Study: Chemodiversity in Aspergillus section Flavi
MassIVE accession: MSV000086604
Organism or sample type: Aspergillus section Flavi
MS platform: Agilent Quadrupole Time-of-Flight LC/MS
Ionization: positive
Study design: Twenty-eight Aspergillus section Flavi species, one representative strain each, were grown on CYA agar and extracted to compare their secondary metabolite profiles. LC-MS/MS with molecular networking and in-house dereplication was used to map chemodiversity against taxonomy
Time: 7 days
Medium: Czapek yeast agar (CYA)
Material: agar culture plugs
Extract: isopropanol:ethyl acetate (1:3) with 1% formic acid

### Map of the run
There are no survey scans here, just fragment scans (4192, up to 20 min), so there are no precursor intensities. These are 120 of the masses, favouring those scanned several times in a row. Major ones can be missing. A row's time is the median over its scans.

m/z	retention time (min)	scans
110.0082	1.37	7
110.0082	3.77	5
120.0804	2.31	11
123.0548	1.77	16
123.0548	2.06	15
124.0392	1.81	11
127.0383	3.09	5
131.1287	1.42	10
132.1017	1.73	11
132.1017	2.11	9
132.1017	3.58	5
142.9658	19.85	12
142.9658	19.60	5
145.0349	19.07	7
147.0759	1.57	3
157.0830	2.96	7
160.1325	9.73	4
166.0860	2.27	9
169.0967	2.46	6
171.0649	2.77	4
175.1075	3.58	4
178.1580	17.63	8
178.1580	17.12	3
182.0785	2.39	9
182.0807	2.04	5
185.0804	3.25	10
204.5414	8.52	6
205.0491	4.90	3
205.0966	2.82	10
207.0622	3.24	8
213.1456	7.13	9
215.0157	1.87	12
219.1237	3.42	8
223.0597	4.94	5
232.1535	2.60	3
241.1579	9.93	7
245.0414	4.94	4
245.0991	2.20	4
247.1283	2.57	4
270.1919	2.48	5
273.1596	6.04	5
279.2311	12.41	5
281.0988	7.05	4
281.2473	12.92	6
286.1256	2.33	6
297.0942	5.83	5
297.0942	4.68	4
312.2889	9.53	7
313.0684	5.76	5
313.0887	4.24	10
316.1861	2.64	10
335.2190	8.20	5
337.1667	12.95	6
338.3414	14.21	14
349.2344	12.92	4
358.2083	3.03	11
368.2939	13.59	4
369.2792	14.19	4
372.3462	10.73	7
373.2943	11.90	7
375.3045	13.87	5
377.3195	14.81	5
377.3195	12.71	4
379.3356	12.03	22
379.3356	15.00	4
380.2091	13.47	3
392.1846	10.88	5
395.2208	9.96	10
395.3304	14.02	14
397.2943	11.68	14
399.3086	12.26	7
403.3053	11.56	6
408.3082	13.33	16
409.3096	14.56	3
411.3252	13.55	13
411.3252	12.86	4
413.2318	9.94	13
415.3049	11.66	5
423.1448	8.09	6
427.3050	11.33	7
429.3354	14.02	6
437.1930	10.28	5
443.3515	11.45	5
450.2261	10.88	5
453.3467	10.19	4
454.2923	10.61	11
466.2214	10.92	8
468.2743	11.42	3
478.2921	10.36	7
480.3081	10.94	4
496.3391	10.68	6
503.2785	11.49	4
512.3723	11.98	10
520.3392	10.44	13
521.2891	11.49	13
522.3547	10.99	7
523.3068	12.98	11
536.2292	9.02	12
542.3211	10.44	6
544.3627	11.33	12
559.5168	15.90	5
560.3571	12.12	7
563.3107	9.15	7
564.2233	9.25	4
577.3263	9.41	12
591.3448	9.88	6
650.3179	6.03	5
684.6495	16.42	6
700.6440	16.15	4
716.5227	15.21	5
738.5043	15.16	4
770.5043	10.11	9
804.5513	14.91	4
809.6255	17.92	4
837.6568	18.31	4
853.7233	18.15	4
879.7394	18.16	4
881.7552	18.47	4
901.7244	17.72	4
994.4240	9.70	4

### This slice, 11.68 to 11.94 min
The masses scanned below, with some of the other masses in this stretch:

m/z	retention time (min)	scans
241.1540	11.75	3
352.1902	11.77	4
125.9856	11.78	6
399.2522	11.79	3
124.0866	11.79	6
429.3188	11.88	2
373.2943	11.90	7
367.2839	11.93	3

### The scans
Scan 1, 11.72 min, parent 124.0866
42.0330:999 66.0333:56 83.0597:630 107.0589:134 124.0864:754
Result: The ion is C6H10N3+.
Peak assignments:
124.0864 precursor
83.0597 C4H7N2+
66.0333 C4H4N+
42.0330 C2H4N+

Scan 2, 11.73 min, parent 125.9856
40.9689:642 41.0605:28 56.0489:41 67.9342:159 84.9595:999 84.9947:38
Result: Likely inorganic or metal-containing ion.

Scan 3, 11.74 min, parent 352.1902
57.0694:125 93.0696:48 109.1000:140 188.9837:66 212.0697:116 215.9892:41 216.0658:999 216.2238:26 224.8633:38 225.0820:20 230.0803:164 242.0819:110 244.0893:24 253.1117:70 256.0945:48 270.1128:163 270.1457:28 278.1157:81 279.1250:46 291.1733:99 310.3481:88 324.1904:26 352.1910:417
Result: The ion is C22H26NO3+.
Peak assignments:
352.1910 precursor
291.1733 C21H23O+
278.1157 C18H16NO2+
270.1128 C16H16NO3+
230.0803 C13H12NO3+
216.0658 C12H10NO3+
212.0697 C13H10NO2+
109.1000 C8H13+
93.0696 C7H9+
57.0694 C4H9+

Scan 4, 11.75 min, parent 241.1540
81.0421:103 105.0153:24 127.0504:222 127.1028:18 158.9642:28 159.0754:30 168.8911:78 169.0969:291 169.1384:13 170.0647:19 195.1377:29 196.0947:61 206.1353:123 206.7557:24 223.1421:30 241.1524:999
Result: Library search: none. Formula: undetermined. Small ions: 169.0969 C8H13N2O2+, 159.0754 C6H11N2O3+.

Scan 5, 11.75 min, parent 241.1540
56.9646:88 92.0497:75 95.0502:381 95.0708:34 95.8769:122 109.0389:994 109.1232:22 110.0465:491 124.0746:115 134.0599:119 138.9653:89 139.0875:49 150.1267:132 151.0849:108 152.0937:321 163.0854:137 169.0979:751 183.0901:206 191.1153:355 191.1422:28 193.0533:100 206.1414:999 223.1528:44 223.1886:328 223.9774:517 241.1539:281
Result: Tentative composition C12H21N2O3+.
Peak assignments:
241.1539 precursor
206.1414 C12H18N2O+•
163.0854 C9H11N2O+
152.0937 C8H12N2O+•
150.1267 C10H16N+
124.0746 C7H10NO+
110.0465 C5H6N2O+•
109.0389 C5H5N2O+
92.0497 C6H6N+
Chance of each structure for C12H20N2O3 [M+H]+:
Neohydroxyaspergillic Acid, CC(C)Cc1ncc(C(O)C(C)C)n(O)c1=O, p=0.18
not listed, p=0.82

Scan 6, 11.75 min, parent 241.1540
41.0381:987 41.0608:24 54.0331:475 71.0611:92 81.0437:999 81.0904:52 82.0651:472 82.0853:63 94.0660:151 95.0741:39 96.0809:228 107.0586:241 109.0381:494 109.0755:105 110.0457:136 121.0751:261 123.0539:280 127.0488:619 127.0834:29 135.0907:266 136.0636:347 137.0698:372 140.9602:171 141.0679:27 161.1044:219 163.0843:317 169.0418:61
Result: Tentative composition C12H21N2O3+.
Peak assignments:
137.0698 C7H9N2O+
136.0636 C7H8N2O+•
135.0907 C8H11N2+
121.0751 C7H9N2+
109.0755 C6H9N2+
96.0809 C6H10N+
82.0651 C5H8N+
81.0437 C4H5N2+
71.0611 C3H7N2+
54.0331 C3H4N+
41.0381 C3H5+
Chance of each structure for C12H20N2O3 [M+H]+:
Neohydroxyaspergillic Acid, CC(C)Cc1ncc(C(O)C(C)C)n(O)c1=O, p=0.22
CCn1cc(N)cc1C(=O)OCC(O)C(C)C, p=0.04
not listed, p=0.74

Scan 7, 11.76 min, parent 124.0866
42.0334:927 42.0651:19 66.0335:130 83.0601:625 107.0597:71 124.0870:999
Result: The ion is C6H10N3+.
Peak assignments:
124.0870 precursor
107.0597 C6H7N2+
83.0601 C4H7N2+
66.0335 C4H4N+
42.0334 C2H4N+

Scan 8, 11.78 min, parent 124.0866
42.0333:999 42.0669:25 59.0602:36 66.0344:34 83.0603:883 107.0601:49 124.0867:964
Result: The ion is C6H10N3+.
Peak assignments:
124.0867 precursor
107.0601 C6H7N2+
83.0603 C4H7N2+
42.0333 C2H4N+

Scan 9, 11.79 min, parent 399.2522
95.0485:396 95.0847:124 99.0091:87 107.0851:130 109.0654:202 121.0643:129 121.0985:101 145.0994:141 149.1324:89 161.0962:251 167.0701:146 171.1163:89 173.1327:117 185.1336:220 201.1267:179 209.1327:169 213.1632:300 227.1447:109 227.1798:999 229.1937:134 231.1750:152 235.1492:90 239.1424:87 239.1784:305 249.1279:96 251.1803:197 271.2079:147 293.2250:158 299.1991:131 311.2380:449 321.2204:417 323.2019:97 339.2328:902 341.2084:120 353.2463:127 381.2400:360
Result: The ion is C25H35O4+.
Peak assignments:
381.2400 C25H33O3+
353.2463 C24H33O2+
321.2204 C23H29O+
299.1991 C20H27O2+
293.2250 C22H29+
239.1784 C18H23+
239.1424 C17H19O+
229.1937 C17H25+
227.1798 C17H23+
213.1632 C16H21+
209.1327 C16H17+
201.1267 C14H17O+
173.1327 C13H17+
171.1163 C13H15+
167.0701 C9H11O3+
161.0962 C11H13O+
149.1324 C11H17+
121.0643 C8H9O+
109.0654 C7H9O+
107.0851 C8H11+
95.0847 C7H11+
95.0485 C6H7O+

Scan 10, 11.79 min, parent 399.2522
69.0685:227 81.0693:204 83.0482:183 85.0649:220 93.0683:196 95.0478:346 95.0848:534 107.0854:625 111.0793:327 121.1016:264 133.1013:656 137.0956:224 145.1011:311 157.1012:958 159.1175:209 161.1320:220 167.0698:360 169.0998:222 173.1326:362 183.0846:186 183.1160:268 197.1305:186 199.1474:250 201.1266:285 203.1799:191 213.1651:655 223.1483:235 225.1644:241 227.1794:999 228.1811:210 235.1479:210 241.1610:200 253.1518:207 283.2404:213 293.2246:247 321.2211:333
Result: C25H35O4+; most likely C25H34O4 as [M+H]+. No structure assigned.
Peak assignments:
321.2211 C23H29O+
293.2246 C22H29+
283.2404 C21H31+
235.1479 C18H19+
227.1794 C17H23+
223.1483 C17H19+
203.1799 C15H23+
201.1266 C14H17O+
199.1474 C15H19+
183.1160 C14H15+
173.1326 C13H17+
167.0698 C9H11O3+
161.1320 C12H17+
157.1012 C12H13+
145.1011 C11H13+
137.0956 C9H13O+
133.1013 C10H13+
121.1016 C9H13+
111.0793 C7H11O+
107.0854 C8H11+
95.0848 C7H11+
85.0649 C5H9O+
83.0482 C5H7O+
81.0693 C6H9+
Chance of each structure for C25H34O4 [M+H]+:
CC(=O)OC1CCC2(C)C(=CCC3C2CCC2(C)C3CC3OC(=O)C=C(C)C32)C1, p=0.06
CC(=O)C1=C(C)C2(CCC3C4CC=C5CC(O)CCC5(C)C4CCC32C)OC1=O, p=0.05
Anthracimycin BII-2619, CC1=CC(C)C2C(C=CC3C(C)C=CC=CC(C)OC(=O)CC(O)CC(=O)C32)C1, p=0.04
not listed, p=0.85

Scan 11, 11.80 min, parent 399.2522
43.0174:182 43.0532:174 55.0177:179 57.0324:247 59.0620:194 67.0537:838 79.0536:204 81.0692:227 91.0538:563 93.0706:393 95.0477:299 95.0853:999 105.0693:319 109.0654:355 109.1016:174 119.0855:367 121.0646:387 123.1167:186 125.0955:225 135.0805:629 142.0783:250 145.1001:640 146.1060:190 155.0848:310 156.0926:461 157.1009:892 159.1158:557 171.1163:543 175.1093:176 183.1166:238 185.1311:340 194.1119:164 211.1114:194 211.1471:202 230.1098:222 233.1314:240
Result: C25H35O4+; most likely C25H34O4 as [M+H]+. No structure assigned.
Peak assignments:
211.1471 C16H19+
211.1114 C15H15O+
185.1311 C14H17+
183.1166 C14H15+
171.1163 C13H15+
159.1158 C12H15+
157.1009 C12H13+
156.0926 C12H12+•
155.0848 C12H11+
145.1001 C11H13+
142.0783 C11H10+•
135.0805 C9H11O+
125.0955 C8H13O+
123.1167 C9H15+
121.0646 C8H9O+
119.0855 C9H11+
109.1016 C8H13+
109.0654 C7H9O+
105.0693 C8H9+
95.0853 C7H11+
93.0706 C7H9+
91.0538 C7H7+
81.0692 C6H9+
79.0536 C6H7+
67.0537 C5H7+
57.0324 C3H5O+
55.0177 C3H3O+
43.0532 C3H7+
43.0174 C2H3O+

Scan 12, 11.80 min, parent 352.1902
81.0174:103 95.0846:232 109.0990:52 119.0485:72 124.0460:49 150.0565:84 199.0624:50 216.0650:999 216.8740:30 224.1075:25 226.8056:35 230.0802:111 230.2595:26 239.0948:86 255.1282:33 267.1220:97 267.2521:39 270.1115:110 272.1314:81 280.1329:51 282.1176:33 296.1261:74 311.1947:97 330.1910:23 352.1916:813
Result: Tentative composition C22H26NO3+.
Peak assignments:
352.1916 precursor
296.1261 C18H18NO3+
280.1329 C18H18NO2+
270.1115 C16H16NO3+
230.0802 C13H12NO3+
216.0650 C12H10NO3+
119.0485 C8H7O+
95.0846 C7H11+

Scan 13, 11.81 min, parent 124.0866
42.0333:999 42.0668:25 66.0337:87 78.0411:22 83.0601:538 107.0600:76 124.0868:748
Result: The ion is C6H10N3+.
Peak assignments:
124.0868 precursor
107.0600 C6H7N2+
83.0601 C4H7N2+
66.0337 C4H4N+
42.0333 C2H4N+

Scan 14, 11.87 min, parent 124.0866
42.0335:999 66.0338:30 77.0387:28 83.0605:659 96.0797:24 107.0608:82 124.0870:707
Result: The ion is C6H10N3+.
Peak assignments:
124.0870 precursor
107.0608 C6H7N2+
83.0605 C4H7N2+
42.0335 C2H4N+

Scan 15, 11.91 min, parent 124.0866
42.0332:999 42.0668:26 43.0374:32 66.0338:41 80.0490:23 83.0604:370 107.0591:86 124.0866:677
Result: The ion is C6H10N3+.
Peak assignments:
124.0866 precursor
107.0591 C6H7N2+
83.0604 C4H7N2+
66.0338 C4H4N+
42.0332 C2H4N+

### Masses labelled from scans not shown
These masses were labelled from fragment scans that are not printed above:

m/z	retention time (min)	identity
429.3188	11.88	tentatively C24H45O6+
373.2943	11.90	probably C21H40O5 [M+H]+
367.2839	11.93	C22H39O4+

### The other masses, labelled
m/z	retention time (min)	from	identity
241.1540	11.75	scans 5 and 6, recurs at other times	tentatively C12H21N2O3+ (perhaps background, or a peak's tail)
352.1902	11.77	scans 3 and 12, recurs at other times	C22H26NO3+ (perhaps background, or a peak's tail)
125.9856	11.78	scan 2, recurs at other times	probably an inorganic or metal-containing ion (perhaps background, or a peak's tail)
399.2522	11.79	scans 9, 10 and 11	probably C25H34O4 [M+H]+
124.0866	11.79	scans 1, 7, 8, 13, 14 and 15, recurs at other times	C6H10N3+ (perhaps background, or a peak's tail)